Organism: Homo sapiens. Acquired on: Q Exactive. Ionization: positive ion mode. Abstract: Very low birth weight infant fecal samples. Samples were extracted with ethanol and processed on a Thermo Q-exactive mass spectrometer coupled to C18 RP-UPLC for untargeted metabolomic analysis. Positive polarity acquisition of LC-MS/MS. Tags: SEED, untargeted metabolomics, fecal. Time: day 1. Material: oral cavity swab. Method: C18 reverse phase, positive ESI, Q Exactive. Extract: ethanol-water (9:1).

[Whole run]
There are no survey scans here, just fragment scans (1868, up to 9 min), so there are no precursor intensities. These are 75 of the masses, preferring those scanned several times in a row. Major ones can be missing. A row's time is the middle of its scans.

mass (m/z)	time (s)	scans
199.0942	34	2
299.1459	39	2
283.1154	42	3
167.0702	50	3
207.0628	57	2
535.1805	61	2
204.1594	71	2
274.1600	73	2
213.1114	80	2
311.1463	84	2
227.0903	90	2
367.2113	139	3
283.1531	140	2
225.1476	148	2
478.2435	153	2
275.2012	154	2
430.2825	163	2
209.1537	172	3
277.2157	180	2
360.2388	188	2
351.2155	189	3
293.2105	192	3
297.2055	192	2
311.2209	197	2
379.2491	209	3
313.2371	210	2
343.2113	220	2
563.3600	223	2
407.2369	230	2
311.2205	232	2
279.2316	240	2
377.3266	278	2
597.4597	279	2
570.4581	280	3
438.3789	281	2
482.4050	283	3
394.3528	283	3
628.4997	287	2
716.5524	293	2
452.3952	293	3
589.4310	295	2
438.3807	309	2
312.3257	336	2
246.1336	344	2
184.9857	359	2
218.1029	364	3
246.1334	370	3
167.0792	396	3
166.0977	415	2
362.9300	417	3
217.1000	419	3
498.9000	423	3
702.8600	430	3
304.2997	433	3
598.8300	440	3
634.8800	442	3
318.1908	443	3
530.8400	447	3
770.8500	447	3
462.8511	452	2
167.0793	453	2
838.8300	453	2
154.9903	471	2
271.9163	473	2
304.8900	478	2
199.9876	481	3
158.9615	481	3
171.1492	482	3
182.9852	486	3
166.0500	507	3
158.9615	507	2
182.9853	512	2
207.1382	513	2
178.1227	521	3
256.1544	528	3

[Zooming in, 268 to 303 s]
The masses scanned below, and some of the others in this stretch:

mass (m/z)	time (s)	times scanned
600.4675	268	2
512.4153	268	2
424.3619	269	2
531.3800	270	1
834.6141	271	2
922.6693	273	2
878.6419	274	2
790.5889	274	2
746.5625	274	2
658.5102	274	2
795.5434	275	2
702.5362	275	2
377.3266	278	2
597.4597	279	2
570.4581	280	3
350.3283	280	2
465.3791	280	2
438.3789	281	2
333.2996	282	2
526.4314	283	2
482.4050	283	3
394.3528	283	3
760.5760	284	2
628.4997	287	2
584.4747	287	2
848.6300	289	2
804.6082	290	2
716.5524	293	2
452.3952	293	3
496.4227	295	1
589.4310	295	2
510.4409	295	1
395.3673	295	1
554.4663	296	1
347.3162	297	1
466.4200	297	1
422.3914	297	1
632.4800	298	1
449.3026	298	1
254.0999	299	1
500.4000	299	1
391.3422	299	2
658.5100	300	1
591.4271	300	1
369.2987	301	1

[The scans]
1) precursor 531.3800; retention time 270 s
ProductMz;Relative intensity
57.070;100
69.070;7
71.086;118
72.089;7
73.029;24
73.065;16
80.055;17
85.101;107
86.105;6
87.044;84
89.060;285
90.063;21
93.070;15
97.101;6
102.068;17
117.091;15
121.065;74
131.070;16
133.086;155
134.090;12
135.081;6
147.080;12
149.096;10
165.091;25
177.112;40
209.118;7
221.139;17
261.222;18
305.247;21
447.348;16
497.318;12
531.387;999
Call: By mass alone: 133.086 C6H13O3+, 131.070 C6H11O3+, 117.091 C6H13O2+, 93.070 C7H9+, 89.060 C4H9O2+, 87.044 C4H7O2+, 85.101 C6H13+, 73.065 C4H9O+, 73.029 C3H5O2+, 71.086 C5H11+, 57.070 C4H9+. Often a marker: 133.086 (polyethylene glycol unit), 89.060 (polyethylene glycol unit); isomers are possible. Tentative formulas, best first: C29H56O6P+ 0.46.

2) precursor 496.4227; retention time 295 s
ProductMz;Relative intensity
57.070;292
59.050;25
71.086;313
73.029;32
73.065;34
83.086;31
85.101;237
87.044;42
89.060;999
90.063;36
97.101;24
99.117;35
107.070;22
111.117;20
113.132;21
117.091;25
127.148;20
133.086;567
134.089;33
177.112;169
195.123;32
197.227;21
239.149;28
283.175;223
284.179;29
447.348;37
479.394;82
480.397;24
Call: [M+NH4]+ of C26H54O7; a weak lead is 3,6,9,12,15,18-Hexaoxadotriacontan-1-ol, CCCCCCCCCCCCCCOCCOCCOCCOCCOCCOCCO or something close to it. Likely class: Organooxygen compounds.
Peak formulas, by exact mass:
- 57.070 C4H9+
- 71.086 C5H11+
- 85.101 C6H13+
- 87.044 C4H7O2+
- 283.175 C12H27O7+
- 479.394 C26H55O7+ (loss of NH3)

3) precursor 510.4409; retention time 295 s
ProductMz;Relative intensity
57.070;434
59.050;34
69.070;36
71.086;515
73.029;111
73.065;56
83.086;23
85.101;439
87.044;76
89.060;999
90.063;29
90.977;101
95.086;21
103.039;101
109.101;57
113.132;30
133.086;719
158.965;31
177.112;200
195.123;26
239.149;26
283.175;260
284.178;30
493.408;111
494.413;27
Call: By mass alone: 109.101 C8H13+, 103.039 C4H7O3+, 89.060 C4H9O2+, 87.044 C4H7O2+, 85.101 C6H13+, 73.065 C4H9O+, 73.029 C3H5O2+, 71.086 C5H11+, 57.070 C4H9+. Often a marker: 89.060 (polyethylene glycol unit); isomers are possible.

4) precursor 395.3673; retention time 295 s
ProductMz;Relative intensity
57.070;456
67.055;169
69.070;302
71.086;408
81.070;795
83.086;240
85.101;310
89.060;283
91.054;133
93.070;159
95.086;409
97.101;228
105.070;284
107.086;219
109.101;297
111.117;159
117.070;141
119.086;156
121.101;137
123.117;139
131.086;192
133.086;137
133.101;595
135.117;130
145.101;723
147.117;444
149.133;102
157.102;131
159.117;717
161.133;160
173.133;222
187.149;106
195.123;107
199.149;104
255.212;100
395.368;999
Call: Ion C29H47+, likely [M+H-2H2O]+ of C29H50O2; structure open.
Peak formulas, by exact mass:
- 57.070 C4H9+
- 67.055 C5H7+
- 69.070 C5H9+
- 71.086 C5H11+
- 81.070 C6H9+
- 83.086 C6H11+
- 85.101 C6H13+
- 91.054 C7H7+
- 93.070 C7H9+
- 95.086 C7H11+
- 97.101 C7H13+
- 105.070 C8H9+
- 107.086 C8H11+
- 109.101 C8H13+
- 111.117 C8H15+
- 117.070 C9H9+
- 119.086 C9H11+
- 121.101 C9H13+
- 123.117 C9H15+
- 131.086 C10H11+
- 133.101 C10H13+
- 135.117 C10H15+
- 145.101 C11H13+
- 147.117 C11H15+
- 149.133 C11H17+
- 157.102 C12H13+
- 159.117 C12H15+
- 161.133 C12H17+
- 173.133 C13H17+
- 187.149 C14H19+
- 199.149 C15H19+
- 255.212 C19H27+
- 395.368 precursor

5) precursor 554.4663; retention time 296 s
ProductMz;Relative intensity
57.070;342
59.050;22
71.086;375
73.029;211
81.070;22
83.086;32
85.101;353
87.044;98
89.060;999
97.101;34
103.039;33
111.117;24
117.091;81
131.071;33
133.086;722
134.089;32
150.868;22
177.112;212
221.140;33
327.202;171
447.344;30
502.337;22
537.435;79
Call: Ion C29H64NO8+, likely [M+NH4]+ of C29H60O8; structure open.
Peak formulas, by exact mass:
- 57.070 C4H9+
- 71.086 C5H11+
- 73.029 C3H5O2+
- 85.101 C6H13+
- 87.044 C4H7O2+
- 117.091 C6H13O2+
- 327.202 C14H31O8+
- 537.435 C29H61O8+ (loss of NH3)

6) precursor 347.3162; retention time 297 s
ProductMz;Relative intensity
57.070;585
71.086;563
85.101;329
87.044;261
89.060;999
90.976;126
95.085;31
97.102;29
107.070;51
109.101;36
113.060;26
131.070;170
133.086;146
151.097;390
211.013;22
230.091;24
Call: [M+H]+ of C20H42O4; a weak lead is 2-[2-(2-tetradecoxyethoxy)ethoxy]ethanol, CCCCCCCCCCCCCCOCCOCCOCCO or something close to it.
Peak formulas, by exact mass:
- 57.070 C4H9+
- 71.086 C5H11+
- 85.101 C6H13+
- 87.044 C4H7O2+
- 107.070 C4H11O3+
- 131.070 C6H11O3+
- 151.097 C6H15O4+

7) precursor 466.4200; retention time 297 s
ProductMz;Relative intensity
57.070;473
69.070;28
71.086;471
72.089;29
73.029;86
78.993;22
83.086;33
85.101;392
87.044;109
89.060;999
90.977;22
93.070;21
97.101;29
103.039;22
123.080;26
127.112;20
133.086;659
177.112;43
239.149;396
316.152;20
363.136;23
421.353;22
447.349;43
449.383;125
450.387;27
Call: By mass alone: 133.086 C6H13O3+, 89.060 C4H9O2+, 87.044 C4H7O2+, 85.101 C6H13+, 73.029 C3H5O2+, 71.086 C5H11+, 57.070 C4H9+. Often a marker: 133.086 (polyethylene glycol unit), 89.060 (polyethylene glycol unit); isomers are possible.

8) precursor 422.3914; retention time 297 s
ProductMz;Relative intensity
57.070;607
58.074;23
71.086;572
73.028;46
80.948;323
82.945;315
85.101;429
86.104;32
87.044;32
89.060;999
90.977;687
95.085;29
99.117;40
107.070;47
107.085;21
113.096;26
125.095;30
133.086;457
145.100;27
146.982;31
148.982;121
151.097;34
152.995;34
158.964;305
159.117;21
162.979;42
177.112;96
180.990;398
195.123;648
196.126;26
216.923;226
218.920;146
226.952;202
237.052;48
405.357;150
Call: By mass alone: 89.060 C4H9O2+, 85.101 C6H13+, 71.086 C5H11+, 57.070 C4H9+. Often a marker: 89.060 (polyethylene glycol unit); isomers are possible.

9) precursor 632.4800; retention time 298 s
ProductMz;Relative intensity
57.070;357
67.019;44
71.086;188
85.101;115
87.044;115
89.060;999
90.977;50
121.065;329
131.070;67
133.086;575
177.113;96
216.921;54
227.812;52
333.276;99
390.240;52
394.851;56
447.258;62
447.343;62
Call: By mass alone: 133.086 C6H13O3+, 89.060 C4H9O2+, 87.044 C4H7O2+, 85.101 C6H13+, 71.086 C5H11+, 57.070 C4H9+. Often a marker: 133.086 (polyethylene glycol unit), 89.060 (polyethylene glycol unit); isomers are possible.

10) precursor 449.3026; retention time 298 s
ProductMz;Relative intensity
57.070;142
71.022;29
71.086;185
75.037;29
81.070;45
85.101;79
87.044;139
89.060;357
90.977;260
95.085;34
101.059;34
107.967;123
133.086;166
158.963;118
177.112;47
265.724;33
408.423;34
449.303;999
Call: Ion C28H42NaO3+, likely [M+Na]+ of C28H42O3; structure open. This scan alone may not settle the call.
Peak formulas, by exact mass:
- 57.070 C4H9+
- 71.086 C5H11+
- 81.070 C6H9+
- 85.101 C6H13+
- 87.044 C4H7O2+
- 95.085 C7H11+
- 101.059 C5H9O2+
- 449.303 precursor

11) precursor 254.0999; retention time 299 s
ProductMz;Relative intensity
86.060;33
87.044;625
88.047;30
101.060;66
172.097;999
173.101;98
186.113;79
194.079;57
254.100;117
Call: [M+Na]+ of C10H17NO5; best candidate, uncertain: 2-[acetyl(2-acetyloxyethyl)amino]ethyl acetate, CC(=O)OCCN(CCOC(C)=O)C(C)=O. Likely class: Carboxylic acids and derivatives.
Peak formulas, by exact mass:
- 87.044 C4H7O2+
- 101.060 C5H9O2+
- 172.097 C8H14NO3+ (loss of C2H3NaO2)
- 186.113 C9H16NO3+ (loss of CHNaO2)
- 194.079 C8H13NNaO3+ (loss of C2H4O2)
- 254.100 precursor
Structure candidates for C10H17NO5 [M+Na]+, most likely first:
- 2-[acetyl(2-acetyloxyethyl)amino]ethyl acetate, CC(=O)OCCN(CCOC(C)=O)C(C)=O, p=65%
- not listed, p=35%

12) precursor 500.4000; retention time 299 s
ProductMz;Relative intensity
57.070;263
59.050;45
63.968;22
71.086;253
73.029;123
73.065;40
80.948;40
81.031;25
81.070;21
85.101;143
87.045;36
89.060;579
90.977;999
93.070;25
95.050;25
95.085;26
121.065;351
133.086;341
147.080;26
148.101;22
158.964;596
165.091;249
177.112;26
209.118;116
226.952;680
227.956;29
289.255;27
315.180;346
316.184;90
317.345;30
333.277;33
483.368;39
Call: By mass alone: 133.086 C6H13O3+, 121.065 C8H9O+, 89.060 C4H9O2+, 85.101 C6H13+, 73.029 C3H5O2+, 71.086 C5H11+, 57.070 C4H9+. Often a marker: 133.086 (polyethylene glycol unit), 89.060 (polyethylene glycol unit); isomers are possible.

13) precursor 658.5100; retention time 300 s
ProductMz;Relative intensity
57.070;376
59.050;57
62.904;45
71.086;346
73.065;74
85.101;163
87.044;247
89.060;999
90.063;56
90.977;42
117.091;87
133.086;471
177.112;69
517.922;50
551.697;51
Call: [M+NH4]+ of C33H68O11; a weak lead is C13-Alcohol-10-ethoxylate, CCCCCCCCCCCCCOCCOCCOCCOCCOCCOCCOCCOCCOCCOCCO or something close to it.
Peak formulas, by exact mass:
- 57.070 C4H9+
- 59.050 C3H7O+
- 71.086 C5H11+
- 73.065 C4H9O+
- 85.101 C6H13+
- 87.044 C4H7O2+
- 89.060 C4H9O2+
- 117.091 C6H13O2+
- 133.086 C6H13O3+
- 177.112 C8H17O4+
Structure candidates for C33H68O11 [M+NH4]+, most likely first:
- C13-Alcohol-10-ethoxylate, CCCCCCCCCCCCCOCCOCCOCCOCCOCCOCCOCCOCCOCCOCCO, p=38%
- CC(C)CCCCCCCCCCOCCOCCOCCOCCOCCOCCOCCOCCOCCOCCO, p=4%
- not listed, p=58%

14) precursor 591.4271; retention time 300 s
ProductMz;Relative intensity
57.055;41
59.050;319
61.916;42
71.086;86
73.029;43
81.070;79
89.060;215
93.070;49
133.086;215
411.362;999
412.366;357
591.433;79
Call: Ion C35H59O7+, likely [M+H]+ of C35H58O7; structure open.
Peak formulas, by exact mass:
- 59.050 C3H7O+
- 71.086 C5H11+
- 73.029 C3H5O2+
- 81.070 C6H9+
- 93.070 C7H9+
- 411.362 C29H47O+
Structure candidates for C35H58O7 [M+H]+, most likely first:
- CCC(CCC(C)C1CCC2C3C(=O)C=C4CC(OC5OC(CO)C(O)C(O)C5O)CCC4(C)C3CCC12C)C(C)C, p=49%
- not listed, p=51%

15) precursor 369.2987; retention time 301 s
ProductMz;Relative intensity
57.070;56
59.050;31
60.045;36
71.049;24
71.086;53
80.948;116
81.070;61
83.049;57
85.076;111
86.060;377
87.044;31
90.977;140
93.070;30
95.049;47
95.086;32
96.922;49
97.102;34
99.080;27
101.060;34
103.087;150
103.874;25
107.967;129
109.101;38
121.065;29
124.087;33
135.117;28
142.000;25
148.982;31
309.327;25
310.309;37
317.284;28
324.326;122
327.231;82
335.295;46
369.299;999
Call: Appears at about the same time as scan 6, and together they fit one molecule, C20H42O4, as [M+H]+ there and [M+Na]+ here. Going by this scan only: Ion formula probably C22H41O4+. This scan alone may not settle the call.

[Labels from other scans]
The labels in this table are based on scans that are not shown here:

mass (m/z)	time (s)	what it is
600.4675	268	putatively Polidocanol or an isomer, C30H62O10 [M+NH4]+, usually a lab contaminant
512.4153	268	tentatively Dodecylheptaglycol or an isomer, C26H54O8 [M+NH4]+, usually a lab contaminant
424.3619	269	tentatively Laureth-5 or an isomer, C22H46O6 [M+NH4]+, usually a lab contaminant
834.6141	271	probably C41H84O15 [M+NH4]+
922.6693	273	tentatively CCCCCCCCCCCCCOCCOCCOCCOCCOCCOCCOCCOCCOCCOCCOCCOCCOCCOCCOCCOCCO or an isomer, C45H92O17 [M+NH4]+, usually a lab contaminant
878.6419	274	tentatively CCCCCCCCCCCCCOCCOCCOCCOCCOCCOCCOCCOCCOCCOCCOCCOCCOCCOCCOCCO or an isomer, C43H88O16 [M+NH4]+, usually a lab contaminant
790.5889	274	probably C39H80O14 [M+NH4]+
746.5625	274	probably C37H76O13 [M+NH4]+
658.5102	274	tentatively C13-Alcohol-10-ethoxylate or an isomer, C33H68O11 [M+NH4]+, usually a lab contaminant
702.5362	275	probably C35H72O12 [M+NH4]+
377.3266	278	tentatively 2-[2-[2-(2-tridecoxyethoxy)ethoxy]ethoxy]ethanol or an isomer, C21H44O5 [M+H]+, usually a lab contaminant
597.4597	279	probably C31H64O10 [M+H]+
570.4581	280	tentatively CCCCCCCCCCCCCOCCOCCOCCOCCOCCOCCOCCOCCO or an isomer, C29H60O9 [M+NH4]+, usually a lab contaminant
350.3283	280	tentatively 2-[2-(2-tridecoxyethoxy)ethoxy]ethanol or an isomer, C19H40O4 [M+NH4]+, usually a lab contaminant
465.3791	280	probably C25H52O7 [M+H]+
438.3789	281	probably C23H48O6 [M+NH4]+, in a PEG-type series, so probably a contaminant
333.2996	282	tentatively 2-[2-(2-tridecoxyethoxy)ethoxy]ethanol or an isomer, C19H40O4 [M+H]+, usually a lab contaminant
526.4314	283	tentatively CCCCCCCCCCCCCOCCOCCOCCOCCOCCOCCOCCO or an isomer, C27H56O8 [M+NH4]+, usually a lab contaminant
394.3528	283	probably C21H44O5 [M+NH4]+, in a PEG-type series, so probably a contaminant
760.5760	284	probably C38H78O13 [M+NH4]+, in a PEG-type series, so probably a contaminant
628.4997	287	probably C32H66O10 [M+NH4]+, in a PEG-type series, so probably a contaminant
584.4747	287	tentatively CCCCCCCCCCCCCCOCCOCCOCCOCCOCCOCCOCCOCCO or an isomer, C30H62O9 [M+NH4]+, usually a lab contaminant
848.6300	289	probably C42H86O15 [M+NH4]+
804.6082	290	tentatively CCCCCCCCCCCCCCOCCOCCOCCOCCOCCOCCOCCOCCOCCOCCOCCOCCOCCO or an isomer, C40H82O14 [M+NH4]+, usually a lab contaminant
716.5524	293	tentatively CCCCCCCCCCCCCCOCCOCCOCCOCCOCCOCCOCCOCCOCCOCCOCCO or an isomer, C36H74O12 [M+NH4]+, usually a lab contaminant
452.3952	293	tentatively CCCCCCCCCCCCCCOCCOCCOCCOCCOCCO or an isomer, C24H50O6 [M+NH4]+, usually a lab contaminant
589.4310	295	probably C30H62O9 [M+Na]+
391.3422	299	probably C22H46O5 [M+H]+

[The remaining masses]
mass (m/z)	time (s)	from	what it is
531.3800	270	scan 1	no label
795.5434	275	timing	probably [M+Na]+ of the molecule that gives 790.5889 (C39H80O14)
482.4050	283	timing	probably [M+NH4]+ of the molecule that gives 465.3791 (C25H52O7)
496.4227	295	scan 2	tentatively 3,6,9,12,15,18-Hexaoxadotriacontan-1-ol or an isomer, C26H54O7 [M+NH4]+, usually a lab contaminant
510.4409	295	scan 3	no label
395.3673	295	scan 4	probably C29H50O2 [M+H-2H2O]+
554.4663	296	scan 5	probably C29H60O8 [M+NH4]+
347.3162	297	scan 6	tentatively 2-[2-(2-tetradecoxyethoxy)ethoxy]ethanol or an isomer, C20H42O4 [M+H]+, usually a lab contaminant
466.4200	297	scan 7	no label
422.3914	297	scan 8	no label
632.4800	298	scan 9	no label
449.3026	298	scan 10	probably C28H42O3 [M+Na]+
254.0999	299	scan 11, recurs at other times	tentatively 2-[acetyl(2-acetyloxyethyl)amino]ethyl acetate, C10H17NO5 [M+Na]+, usually a lab contaminant (perhaps background, or a peak's tail)
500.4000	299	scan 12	no label
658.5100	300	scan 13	tentatively C13-Alcohol-10-ethoxylate or an isomer, C33H68O11 [M+NH4]+, usually a lab contaminant
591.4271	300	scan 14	probably C35H58O7 [M+H]+
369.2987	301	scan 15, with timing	tentatively C22H41O4+, though it may just be [M+Na]+ of the molecule that gives 347.3162 (tentatively 2-[2-(2-tetradecoxyethoxy)ethoxy]ethanol or an isomer), usually a lab contaminant

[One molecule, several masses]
- At 274 s, 2 masses probably come from one molecule, C39H80O14: 790.5889 [M+NH4]+ and 795.5434 [M+Na]+.
- At 280 s, 2 masses probably come from one molecule, C25H52O7: 465.3791 [M+H]+ and 482.4050 [M+NH4]+.